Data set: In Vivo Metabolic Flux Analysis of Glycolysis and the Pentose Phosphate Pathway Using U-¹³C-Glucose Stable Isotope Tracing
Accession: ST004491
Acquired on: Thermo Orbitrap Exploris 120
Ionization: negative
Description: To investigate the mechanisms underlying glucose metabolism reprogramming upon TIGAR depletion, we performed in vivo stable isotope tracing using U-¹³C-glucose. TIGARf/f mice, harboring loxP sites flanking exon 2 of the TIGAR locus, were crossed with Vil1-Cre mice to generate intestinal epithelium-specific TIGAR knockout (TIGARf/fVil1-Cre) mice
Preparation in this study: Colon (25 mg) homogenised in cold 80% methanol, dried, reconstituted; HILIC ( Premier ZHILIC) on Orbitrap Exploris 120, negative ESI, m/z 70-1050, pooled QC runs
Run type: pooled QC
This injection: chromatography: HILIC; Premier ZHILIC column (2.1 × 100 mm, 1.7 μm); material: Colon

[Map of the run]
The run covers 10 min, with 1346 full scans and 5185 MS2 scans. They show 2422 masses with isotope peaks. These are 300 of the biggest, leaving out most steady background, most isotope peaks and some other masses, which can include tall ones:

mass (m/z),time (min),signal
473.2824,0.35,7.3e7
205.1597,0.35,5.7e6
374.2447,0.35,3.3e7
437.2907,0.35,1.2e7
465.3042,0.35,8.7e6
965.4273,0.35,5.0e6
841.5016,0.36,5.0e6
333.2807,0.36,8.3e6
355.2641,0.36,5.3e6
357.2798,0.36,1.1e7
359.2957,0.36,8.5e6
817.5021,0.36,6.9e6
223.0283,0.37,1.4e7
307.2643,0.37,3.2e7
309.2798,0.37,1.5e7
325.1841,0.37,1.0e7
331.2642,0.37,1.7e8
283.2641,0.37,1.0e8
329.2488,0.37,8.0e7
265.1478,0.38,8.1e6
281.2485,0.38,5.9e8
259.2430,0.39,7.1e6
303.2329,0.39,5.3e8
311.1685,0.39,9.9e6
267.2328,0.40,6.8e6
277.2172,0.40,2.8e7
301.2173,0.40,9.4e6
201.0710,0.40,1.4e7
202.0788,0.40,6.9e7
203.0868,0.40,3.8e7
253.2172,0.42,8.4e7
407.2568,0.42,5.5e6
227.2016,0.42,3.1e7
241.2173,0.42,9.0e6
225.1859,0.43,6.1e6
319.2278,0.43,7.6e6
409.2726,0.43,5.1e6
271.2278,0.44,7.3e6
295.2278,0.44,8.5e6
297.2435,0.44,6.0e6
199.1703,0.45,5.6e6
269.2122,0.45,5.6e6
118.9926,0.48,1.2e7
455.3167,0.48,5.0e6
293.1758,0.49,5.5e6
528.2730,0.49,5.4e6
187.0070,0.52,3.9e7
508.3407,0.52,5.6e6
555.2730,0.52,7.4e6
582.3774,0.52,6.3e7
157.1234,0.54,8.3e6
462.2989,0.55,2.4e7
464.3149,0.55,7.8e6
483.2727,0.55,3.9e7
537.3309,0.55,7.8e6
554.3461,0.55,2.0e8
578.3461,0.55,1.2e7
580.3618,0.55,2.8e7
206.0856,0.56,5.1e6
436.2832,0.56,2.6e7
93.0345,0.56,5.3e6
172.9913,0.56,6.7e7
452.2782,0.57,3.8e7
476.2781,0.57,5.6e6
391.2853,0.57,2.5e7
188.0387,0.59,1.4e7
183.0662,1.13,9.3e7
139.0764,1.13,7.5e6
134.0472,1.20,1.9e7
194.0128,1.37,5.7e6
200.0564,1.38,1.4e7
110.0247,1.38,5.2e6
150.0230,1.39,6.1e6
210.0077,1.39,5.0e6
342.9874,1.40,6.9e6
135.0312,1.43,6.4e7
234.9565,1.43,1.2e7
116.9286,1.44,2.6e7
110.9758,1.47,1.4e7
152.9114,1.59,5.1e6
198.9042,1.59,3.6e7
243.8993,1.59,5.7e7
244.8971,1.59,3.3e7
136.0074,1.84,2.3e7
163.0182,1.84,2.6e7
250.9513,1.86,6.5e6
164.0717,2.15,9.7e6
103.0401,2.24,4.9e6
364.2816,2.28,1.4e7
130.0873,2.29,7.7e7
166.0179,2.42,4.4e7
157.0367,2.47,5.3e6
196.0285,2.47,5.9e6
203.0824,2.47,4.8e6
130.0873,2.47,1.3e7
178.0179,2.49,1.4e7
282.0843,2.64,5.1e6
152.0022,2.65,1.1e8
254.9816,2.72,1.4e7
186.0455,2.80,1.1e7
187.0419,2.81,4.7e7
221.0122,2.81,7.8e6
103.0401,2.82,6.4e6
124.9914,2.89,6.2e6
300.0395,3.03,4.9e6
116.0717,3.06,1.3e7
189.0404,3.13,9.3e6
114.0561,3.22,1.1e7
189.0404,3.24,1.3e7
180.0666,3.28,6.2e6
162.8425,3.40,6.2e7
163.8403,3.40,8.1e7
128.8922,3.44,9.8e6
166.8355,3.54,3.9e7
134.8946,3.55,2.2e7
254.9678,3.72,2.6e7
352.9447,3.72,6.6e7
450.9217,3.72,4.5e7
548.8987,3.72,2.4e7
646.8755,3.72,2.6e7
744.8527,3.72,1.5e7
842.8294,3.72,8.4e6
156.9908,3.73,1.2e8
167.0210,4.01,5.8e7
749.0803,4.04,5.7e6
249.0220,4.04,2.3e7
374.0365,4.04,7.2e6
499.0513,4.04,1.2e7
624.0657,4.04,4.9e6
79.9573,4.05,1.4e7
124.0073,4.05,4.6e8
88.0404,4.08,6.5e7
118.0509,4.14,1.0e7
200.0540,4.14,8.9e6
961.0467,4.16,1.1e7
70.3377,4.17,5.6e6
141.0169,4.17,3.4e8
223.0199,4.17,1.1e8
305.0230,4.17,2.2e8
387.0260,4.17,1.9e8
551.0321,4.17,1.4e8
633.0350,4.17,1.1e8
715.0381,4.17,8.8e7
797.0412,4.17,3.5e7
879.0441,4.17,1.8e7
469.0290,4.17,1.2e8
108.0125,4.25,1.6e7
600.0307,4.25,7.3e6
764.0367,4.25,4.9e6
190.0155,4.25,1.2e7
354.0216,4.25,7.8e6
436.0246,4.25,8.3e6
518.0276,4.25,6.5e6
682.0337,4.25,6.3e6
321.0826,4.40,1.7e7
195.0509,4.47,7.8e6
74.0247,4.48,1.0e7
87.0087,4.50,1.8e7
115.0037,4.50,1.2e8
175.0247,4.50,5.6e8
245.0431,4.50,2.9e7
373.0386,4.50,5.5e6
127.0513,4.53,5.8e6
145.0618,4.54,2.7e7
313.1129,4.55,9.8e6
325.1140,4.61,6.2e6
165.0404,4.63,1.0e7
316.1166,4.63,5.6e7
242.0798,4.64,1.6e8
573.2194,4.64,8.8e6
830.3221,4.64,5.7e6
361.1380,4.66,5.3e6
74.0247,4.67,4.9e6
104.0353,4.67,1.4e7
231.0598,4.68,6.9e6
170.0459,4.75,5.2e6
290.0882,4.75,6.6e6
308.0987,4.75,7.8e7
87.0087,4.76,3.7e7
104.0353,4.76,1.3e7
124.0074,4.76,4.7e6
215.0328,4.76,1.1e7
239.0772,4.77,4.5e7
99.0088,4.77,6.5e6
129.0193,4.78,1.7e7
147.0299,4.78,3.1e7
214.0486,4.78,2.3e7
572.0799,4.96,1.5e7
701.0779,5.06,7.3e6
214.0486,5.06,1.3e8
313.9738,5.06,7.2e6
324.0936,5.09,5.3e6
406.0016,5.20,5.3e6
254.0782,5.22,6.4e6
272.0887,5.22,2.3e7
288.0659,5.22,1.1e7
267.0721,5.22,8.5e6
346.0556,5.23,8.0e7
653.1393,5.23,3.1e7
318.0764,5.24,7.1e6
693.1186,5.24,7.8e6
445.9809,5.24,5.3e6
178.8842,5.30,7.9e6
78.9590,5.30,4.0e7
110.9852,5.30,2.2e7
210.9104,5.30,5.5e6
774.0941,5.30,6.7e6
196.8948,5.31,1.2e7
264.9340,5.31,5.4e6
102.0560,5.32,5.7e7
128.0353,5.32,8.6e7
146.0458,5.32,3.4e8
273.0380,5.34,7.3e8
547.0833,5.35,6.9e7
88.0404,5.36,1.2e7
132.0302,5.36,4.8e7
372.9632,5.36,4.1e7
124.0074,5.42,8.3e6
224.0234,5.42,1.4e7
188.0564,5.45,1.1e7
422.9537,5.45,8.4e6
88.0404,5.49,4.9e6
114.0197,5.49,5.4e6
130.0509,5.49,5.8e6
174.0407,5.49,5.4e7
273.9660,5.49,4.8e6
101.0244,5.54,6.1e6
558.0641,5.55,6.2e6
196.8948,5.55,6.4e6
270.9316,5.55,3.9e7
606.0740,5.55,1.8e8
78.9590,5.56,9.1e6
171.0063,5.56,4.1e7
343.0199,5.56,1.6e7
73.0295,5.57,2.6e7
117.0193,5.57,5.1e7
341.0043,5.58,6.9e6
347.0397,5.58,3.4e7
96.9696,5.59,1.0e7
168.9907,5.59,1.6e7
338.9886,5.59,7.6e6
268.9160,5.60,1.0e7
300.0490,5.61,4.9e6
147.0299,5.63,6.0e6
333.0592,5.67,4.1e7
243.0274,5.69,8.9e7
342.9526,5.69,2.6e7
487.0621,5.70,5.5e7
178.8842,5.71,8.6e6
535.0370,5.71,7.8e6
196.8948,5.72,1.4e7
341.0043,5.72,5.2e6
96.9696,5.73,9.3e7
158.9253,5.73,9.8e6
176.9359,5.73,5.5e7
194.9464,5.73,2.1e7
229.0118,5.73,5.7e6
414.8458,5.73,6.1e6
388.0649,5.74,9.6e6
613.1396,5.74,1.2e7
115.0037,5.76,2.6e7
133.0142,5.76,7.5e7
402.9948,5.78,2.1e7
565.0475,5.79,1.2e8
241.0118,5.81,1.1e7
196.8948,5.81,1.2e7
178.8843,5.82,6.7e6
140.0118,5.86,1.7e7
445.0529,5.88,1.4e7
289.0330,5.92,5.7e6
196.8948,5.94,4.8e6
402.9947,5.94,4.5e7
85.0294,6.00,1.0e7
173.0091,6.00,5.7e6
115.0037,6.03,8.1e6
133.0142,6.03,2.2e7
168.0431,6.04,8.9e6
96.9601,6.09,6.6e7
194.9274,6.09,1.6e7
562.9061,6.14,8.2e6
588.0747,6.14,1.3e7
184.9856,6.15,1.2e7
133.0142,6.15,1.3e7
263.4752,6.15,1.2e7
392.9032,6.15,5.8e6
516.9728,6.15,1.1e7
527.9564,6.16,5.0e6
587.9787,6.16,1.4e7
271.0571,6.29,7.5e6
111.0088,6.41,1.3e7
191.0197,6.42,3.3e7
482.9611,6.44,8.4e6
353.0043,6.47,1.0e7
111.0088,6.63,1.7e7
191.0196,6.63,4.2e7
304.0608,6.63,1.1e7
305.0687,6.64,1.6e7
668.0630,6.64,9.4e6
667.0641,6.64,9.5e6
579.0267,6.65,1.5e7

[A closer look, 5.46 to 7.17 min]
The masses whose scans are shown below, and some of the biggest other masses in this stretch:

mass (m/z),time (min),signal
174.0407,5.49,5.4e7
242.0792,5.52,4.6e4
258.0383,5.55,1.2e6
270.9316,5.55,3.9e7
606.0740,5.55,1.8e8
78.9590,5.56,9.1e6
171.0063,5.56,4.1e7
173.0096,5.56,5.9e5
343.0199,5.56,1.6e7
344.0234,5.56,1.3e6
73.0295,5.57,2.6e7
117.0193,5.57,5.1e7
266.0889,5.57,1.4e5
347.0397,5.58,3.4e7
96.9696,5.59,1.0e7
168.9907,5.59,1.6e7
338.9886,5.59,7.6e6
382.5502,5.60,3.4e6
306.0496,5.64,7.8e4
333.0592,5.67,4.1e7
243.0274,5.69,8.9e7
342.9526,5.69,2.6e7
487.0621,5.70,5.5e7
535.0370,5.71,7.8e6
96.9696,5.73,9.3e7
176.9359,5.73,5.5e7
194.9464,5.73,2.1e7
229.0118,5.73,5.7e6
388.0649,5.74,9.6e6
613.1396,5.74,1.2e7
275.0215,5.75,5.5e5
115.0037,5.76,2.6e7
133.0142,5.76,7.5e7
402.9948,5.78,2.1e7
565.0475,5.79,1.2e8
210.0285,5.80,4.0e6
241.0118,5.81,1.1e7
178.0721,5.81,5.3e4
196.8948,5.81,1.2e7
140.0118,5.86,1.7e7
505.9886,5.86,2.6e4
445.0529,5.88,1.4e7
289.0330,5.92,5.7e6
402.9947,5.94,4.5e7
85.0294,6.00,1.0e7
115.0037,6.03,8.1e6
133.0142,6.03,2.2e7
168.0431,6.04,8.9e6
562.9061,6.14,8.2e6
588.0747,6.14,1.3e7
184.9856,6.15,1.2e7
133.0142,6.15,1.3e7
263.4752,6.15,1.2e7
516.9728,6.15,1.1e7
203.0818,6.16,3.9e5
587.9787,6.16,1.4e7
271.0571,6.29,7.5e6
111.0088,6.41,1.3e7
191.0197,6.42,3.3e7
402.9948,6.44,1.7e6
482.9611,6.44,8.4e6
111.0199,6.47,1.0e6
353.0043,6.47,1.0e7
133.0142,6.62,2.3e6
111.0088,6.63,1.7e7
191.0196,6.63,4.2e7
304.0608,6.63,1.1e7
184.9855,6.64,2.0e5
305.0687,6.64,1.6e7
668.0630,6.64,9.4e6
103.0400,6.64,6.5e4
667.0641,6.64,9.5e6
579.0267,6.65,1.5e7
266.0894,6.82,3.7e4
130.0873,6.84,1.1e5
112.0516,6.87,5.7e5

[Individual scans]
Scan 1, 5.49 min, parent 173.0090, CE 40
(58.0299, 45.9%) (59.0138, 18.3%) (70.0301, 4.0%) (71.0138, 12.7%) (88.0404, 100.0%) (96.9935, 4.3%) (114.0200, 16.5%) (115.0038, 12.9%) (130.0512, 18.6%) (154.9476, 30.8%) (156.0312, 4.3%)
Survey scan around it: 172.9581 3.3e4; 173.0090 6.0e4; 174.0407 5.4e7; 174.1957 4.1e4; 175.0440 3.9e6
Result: Ion C6H5O6-, likely [M-H]- of C6H6O6; structure open. Much of the strong signal is not assigned to this ion.

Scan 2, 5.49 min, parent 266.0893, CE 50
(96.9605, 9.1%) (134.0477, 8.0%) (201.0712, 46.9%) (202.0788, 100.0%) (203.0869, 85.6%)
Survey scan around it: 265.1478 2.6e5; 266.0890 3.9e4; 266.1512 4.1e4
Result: Ion formula probably C10H12N5O4-. Much of the strong signal is not assigned to this ion. The spectrum may be mixed.

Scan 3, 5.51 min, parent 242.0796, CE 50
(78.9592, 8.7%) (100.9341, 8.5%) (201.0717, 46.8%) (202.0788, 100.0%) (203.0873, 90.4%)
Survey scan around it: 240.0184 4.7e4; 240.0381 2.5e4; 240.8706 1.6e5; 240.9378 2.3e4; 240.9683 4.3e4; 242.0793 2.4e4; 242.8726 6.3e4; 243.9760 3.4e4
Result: Ion formula probably C7H17NO6P-. The call may need more than this one scan. Much of the strong signal is not assigned to this ion.

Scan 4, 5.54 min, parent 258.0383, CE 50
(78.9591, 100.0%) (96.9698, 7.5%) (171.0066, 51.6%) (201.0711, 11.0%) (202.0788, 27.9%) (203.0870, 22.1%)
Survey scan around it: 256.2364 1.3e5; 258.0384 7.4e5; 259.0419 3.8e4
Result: Ion C6H13NO8P-, likely [M-H]- of C6H14NO8P; structure open. Likely class: Glycerophospholipids.
Ranked candidates for C6H14NO8P [M-H]-:
  glycero-3-phosphoserine, NC(COP(=O)(O)OCC(O)CO)C(=O)O (0.45)
  something else (0.55)
Annotated peaks:
  171.0066 C3H8O6P- (loss of C3H5NO2)
  96.9698 H2O4P-
  78.9591 O3P-

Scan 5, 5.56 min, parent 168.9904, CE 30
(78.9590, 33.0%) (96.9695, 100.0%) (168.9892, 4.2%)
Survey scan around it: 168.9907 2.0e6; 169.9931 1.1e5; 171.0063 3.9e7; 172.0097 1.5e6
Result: [M-H]- of C3H7O6P, probably Dihydroxyacetone phosphate, O=C(CO)COP(=O)(O)O.
Ranked candidates for C3H7O6P [M-H]-:
  Dihydroxyacetone phosphate, O=C(CO)COP(=O)(O)O (0.78)
  something else (0.22)
Annotated peaks:
  168.9892 precursor
  96.9695 H2O4P- dihydrogen phosphate
  78.9590 O3P- metaphosphate

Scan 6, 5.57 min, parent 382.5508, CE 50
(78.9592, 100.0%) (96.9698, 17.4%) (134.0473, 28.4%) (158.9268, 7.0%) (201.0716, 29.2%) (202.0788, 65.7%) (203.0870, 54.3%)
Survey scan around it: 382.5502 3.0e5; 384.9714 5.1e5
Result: Reads as multiply charged ion. Another ion of the same compound would help confirm this.

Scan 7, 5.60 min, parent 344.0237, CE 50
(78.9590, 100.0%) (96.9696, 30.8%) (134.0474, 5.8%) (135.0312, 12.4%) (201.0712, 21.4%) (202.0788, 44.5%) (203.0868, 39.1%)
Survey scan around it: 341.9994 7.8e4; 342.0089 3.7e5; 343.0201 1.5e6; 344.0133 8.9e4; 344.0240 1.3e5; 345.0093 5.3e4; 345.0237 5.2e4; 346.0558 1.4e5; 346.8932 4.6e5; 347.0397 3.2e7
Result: Ion formula probably C6H17O12P2-. The selected precursor is its M+1 isotope peak.

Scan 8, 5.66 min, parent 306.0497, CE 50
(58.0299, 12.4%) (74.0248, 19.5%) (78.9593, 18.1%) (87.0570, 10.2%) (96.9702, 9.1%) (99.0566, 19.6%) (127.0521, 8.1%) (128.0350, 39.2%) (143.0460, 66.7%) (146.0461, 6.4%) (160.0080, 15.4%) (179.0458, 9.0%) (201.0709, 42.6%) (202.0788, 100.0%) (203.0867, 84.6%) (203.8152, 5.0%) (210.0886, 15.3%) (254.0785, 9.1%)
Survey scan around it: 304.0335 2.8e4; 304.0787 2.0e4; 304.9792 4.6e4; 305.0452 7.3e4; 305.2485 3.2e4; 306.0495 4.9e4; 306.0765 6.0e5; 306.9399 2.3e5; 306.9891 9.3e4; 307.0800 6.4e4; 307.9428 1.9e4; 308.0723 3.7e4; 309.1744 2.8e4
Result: Ion formula probably C9H13N3O7P-. The call may need more than this one scan. The spectrum may be mixed.

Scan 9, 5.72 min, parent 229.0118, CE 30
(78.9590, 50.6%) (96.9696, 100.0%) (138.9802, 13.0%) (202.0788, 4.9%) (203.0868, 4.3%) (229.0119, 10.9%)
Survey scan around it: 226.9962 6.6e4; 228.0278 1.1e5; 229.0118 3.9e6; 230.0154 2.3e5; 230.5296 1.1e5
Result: [M-H]- of C5H11O8P; best candidate, uncertain: Ribose-5-phosphate, O=CC(O)C(O)C(O)COP(=O)(O)O.
Ranked candidates for C5H11O8P [M-H]-:
  Ribose-5-phosphate, O=CC(O)C(O)C(O)COP(=O)(O)O (0.58)
  Ribose 5-phosphate, O=P(O)(O)OCC1OC(O)C(O)C1O (0.08)
  something else (0.34)
Annotated peaks:
  229.0119 precursor
  138.9802 C2H4O5P- (loss of C3H6O3)
  96.9696 H2O4P-
  78.9590 O3P-

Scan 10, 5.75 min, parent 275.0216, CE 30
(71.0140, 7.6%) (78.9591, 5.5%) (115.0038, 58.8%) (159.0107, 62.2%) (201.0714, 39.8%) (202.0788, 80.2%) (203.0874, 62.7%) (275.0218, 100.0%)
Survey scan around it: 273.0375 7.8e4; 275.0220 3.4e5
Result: Low-mass fragments fit 115.0038 C4H3O4-, 71.0140 C3H3O2-. No formula scored well. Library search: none.

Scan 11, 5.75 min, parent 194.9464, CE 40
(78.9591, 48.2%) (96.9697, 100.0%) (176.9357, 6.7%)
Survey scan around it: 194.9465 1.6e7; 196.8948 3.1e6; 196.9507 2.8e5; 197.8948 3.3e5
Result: Reads as inorganic or metal-containing ion.

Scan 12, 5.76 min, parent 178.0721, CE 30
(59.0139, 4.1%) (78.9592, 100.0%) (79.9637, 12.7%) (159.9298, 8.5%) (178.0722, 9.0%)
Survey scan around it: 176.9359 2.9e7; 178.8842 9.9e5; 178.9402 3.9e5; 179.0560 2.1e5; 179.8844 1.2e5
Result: Ion formula C6H12NO5-; adduct and structure open. A better scan would help confirm this. Much of the strong signal is not assigned to this ion.

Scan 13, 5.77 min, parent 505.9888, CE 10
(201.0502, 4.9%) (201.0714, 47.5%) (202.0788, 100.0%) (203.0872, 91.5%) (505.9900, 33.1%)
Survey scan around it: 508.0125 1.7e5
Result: Probably not a sample metabolite as such: copper adduct ion, CuC13H18N3O12Cl-.

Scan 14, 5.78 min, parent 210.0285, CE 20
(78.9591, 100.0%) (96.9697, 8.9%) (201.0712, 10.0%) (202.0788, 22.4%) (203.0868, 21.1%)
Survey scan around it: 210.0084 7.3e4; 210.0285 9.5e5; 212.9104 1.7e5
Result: [M-H]- of C4H10N3O5P; best candidate, uncertain: Phosphocreatine, CN(CC(=O)O)C(=N)NP(=O)(O)O. Likely class: Carboxylic acids and derivatives.
Ranked candidates for C4H10N3O5P [M-H]-:
  Phosphocreatine, CN(CC(=O)O)C(=N)NP(=O)(O)O (0.64)
  phosphono 2-[carbamimidoyl(methyl)amino]acetate, CN(CC(=O)OP(=O)(O)O)C(=N)N (0.12)
  something else (0.24)
Annotated peaks:
  96.9697 H2O4P-
  78.9591 O3P-

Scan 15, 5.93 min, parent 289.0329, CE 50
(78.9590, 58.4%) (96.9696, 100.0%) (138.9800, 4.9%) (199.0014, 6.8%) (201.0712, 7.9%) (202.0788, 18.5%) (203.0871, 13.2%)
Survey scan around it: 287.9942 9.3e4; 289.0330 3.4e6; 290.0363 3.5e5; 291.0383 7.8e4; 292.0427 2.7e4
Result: [M-H]- of C7H15O10P; best candidate, uncertain: Sedoheptulose 7-phosphate, O=C(CO)C(O)C(O)C(O)C(O)COP(=O)(O)O. Likely class: Organooxygen compounds.
Ranked candidates for C7H15O10P [M-H]-:
  Sedoheptulose 7-phosphate, O=C(CO)C(O)C(O)C(O)C(O)COP(=O)(O)O (0.54)
  O=P(O)(O)OCC1OC(O)(CO)C(O)C(O)C1O (0.05)
  something else (0.41)
Annotated peaks:
  199.0014 C4H8O7P- (loss of C3H6O3)
  138.9800 C2H4O5P-
  96.9696 H2O4P-
  78.9590 O3P-

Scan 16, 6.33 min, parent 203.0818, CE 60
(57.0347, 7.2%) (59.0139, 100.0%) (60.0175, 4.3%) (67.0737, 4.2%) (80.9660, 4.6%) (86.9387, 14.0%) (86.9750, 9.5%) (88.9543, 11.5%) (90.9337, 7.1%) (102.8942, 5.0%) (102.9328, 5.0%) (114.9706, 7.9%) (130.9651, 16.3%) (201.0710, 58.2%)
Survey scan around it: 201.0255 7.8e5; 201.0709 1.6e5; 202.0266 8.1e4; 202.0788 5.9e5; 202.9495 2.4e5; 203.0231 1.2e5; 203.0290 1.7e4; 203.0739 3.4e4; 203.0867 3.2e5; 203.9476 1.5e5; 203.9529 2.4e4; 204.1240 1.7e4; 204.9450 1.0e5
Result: Low-mass fragments fit 59.0139 C2H3O2-, 57.0347 C3H5O-. No formula scored well. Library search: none. The spectrum may be mixed.

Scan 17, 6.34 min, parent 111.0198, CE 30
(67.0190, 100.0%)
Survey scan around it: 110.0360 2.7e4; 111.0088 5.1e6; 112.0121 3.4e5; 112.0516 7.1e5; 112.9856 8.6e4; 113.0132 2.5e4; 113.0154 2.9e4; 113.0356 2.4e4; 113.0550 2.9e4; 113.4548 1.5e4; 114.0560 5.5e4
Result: Ion C4H3N2O2-, likely [M-H]- of C4H4N2O2; structure open. The spectrum may be mixed.

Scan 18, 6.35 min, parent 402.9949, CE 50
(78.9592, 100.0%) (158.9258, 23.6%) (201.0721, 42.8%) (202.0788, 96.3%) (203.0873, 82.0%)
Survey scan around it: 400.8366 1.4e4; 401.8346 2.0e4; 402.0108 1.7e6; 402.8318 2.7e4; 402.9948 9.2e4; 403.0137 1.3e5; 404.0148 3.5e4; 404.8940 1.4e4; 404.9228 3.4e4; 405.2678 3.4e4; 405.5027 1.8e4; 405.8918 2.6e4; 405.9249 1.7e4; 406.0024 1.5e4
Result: [M-H]- of C9H14N2O12P2, probably Uridine 5'-diphosphate, O=c1ccn(C2OC(COP(=O)(O)OP(=O)(O)O)C(O)C2O)c(=O)[nH]1. Much of the strong signal is not assigned to this ion. The spectrum may be mixed.

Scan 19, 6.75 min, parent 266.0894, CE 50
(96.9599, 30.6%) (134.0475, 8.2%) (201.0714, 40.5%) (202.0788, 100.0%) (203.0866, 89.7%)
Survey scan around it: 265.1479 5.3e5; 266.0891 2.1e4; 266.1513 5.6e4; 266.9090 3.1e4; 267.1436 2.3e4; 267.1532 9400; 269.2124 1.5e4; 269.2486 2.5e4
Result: Ion formula probably C10H12N5O4-. Much of the strong signal is not assigned to this ion. The spectrum may be mixed.

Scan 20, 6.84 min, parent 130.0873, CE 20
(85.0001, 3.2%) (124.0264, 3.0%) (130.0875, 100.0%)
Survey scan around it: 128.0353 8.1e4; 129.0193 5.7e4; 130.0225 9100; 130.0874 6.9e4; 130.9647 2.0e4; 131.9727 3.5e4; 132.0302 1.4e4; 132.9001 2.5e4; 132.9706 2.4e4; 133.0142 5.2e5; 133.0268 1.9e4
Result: Ion formula C6H12NO2-; adduct and structure open. A better scan would help confirm this.

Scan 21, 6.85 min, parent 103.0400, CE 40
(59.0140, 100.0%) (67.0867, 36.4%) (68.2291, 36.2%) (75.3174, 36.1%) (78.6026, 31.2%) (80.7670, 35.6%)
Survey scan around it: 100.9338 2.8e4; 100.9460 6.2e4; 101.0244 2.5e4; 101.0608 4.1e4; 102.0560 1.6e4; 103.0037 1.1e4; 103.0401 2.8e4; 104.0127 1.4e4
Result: Ion formula C4H7O3-; adduct and structure open. A better scan would help confirm this. Much of the strong signal is not assigned to this ion.

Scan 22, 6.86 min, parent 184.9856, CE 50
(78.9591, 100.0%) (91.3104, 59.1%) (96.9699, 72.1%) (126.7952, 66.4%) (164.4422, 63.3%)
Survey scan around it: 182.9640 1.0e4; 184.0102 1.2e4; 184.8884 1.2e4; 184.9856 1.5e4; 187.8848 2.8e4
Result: Tentatively 3-phosphoglyceric acid, O=C(O)C(O)COP(=O)(O)O or a related isomer (C3H7O7P, [M-H]-).

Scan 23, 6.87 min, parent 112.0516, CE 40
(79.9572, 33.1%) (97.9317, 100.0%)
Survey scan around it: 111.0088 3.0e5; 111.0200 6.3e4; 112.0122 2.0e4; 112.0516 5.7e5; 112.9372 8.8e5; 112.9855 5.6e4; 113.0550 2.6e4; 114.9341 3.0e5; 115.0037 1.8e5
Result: Ion formula probably C4H6N3O-. May be an in-source fragment. Much of the strong signal is not assigned to this ion.

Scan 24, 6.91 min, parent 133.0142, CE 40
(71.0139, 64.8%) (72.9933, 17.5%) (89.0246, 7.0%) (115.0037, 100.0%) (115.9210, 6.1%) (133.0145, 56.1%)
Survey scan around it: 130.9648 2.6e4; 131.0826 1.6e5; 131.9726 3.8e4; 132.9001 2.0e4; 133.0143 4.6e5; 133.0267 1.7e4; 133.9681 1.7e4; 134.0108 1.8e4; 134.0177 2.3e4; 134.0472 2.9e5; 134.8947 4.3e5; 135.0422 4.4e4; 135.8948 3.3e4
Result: [M-H]- of Malic acid (C4H6O5); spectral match. O=C(O)CC(O)C(=O)O. Class: Organic acids and derivatives > Hydroxy acids and derivatives.
Annotated peaks:
  133.0145 precursor
  115.0037 C4H3O4- (loss of H2O)
  89.0246 C3H5O3- (loss of CO2)
  72.9933 C2HO3- (loss of C2H4O2)
  71.0139 C3H3O2- (loss of CH2O3)

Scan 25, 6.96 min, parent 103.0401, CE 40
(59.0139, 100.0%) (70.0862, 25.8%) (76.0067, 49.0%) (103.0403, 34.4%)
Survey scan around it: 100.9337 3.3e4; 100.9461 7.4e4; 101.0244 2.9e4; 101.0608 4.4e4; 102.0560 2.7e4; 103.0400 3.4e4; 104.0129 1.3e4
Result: Ion formula C4H7O3-; adduct and structure open.
Annotated peaks:
  103.0403 precursor
  59.0139 C2H3O2- (loss of C2H4O)

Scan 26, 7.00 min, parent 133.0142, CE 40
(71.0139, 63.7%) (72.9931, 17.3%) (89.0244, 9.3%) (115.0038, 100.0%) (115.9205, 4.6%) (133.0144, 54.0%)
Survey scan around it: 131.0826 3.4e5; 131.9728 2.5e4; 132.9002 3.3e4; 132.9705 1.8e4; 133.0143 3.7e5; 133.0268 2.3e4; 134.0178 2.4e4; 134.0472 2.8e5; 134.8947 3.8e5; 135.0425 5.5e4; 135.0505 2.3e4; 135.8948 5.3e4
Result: [M-H]- of Malic acid (C4H6O5); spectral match. O=C(O)CC(O)C(=O)O. Class: Hydroxy acids and derivatives.
Annotated peaks:
  133.0144 precursor
  115.0038 C4H3O4- (loss of H2O)
  89.0244 C3H5O3- (loss of CO2)
  72.9931 C2HO3- (loss of C2H4O2)
  71.0139 C3H3O2- (loss of CH2O3)

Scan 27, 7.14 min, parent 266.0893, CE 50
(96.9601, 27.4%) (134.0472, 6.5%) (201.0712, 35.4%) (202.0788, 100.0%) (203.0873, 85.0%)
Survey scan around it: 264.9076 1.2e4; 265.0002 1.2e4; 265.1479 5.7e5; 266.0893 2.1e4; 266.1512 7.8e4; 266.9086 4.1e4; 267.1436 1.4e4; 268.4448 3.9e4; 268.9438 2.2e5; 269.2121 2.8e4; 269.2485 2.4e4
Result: Ion formula probably C10H12N5O4-. Much of the strong signal is not assigned to this ion. The spectrum may be mixed.

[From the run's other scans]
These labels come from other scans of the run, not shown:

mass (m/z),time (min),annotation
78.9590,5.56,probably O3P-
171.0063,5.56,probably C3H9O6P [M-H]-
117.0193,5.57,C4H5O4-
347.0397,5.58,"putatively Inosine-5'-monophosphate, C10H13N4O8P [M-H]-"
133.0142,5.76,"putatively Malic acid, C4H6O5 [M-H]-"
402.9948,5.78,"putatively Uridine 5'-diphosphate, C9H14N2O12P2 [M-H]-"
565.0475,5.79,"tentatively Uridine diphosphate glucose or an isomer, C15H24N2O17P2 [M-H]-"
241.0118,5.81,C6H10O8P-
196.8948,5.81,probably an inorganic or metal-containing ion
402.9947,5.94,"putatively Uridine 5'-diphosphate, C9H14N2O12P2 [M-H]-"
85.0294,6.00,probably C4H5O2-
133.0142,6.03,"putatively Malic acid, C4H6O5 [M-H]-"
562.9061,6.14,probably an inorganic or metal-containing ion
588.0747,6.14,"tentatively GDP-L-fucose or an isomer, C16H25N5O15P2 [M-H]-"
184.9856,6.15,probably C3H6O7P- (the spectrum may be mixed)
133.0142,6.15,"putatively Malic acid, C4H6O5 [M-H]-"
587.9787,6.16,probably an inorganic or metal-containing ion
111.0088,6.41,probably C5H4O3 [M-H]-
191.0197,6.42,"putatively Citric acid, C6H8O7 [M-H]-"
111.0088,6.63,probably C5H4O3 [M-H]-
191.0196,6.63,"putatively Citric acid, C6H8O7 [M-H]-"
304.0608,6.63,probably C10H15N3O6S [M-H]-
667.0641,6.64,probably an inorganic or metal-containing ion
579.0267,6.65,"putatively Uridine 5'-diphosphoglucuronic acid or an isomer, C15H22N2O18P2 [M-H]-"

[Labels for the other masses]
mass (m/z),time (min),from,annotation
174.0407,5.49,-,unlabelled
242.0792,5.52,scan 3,tentatively C7H17NO6P- (the spectrum may be mixed)
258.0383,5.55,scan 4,probably C6H14NO8P [M-H]-
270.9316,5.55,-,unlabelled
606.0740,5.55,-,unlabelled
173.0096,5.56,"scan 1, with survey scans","probably an isotope peak of 171.0063, and not the ion that its scan alone suggests"
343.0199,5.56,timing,probably [2M-H]- of the molecule that gives 171.0063 (C3H9O6P)
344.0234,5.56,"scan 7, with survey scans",probably an isotope peak of 343.0199
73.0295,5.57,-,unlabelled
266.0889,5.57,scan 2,tentatively C10H12N5O4- (the spectrum may be mixed)
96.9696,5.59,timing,probably an in-source fragment of the molecule that gives 168.9907 (likely Dihydroxyacetone phosphate)
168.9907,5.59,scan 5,"likely Dihydroxyacetone phosphate, C3H7O6P [M-H]-"
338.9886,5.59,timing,probably [2M-H]- of the molecule that gives 168.9907 (likely Dihydroxyacetone phosphate)
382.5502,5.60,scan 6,probably a multiply charged ion
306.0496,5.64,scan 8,tentatively C9H13N3O7P- (the spectrum may be mixed)
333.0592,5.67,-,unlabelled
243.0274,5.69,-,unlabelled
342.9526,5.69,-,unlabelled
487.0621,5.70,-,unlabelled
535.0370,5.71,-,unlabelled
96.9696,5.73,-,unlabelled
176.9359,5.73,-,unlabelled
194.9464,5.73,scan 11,probably an inorganic or metal-containing ion
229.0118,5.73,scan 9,"tentatively Ribose-5-phosphate, C5H11O8P [M-H]-"
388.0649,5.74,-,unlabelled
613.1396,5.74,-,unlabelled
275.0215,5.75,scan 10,unlabelled
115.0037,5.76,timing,probably [M-H-H2O]- of the molecule that gives 133.0142 (putatively Malic acid)
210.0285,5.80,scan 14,"tentatively Phosphocreatine, C4H10N3O5P [M-H]-"
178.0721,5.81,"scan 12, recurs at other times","probably C6H12NO5- (the spectrum may be mixed) (perhaps background, or a peak's tail)"
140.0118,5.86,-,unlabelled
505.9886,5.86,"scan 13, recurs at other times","probably a copper adduct ion (perhaps background, or a peak's tail)"
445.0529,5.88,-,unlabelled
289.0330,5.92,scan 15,"tentatively Sedoheptulose 7-phosphate, C7H15O10P [M-H]-"
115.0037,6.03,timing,probably [M-H-H2O]- of the molecule that gives 133.0142 (putatively Malic acid)
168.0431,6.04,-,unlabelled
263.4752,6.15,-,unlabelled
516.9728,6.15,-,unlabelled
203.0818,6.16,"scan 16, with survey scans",probably an isotope peak of 202.0788
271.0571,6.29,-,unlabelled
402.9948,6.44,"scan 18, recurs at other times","likely Uridine 5'-diphosphate, C9H14N2O12P2 [M-H]- (the spectrum may be mixed) (perhaps background, or a peak's tail)"
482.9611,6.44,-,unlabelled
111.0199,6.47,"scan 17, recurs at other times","probably C4H4N2O2 [M-H]- (the spectrum may be mixed) (perhaps background, or a peak's tail)"
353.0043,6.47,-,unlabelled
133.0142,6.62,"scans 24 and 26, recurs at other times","putatively Malic acid, C4H6O5 [M-H]- (perhaps background, or a peak's tail)"
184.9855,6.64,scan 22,"tentatively 3-phosphoglyceric acid or an isomer, C3H7O7P [M-H]-"
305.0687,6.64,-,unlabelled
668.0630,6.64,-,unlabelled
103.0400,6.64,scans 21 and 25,probably C4H7O3- (the spectrum may be mixed)
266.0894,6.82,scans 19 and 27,tentatively C10H12N5O4- (the spectrum may be mixed)
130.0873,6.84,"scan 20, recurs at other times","probably C6H12NO2- (perhaps background, or a peak's tail)"
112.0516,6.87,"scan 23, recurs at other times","tentatively C4H6N3O- (the spectrum may be mixed) (perhaps background, or a peak's tail)"

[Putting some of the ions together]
- At 5.56 min, 2 masses probably come from one molecule, C3H9O6P: 171.0063 [M-H]- and 343.0199 [2M-H]-.
- At 5.59 min, 3 masses probably come from one molecule, likely Dihydroxyacetone phosphate (C3H7O6P): 168.9907 [M-H]-, 338.9886 [2M-H]- and 96.9696 fragment.
- At 5.76 min, 2 masses probably come from one molecule, putatively Malic acid (C4H6O5): 133.0142 [M-H]- and 115.0037 [M-H-H2O]-.
- At 6.03 min, 2 masses probably come from one molecule, putatively Malic acid (C4H6O5): 133.0142 [M-H]- and 115.0037 [M-H-H2O]-.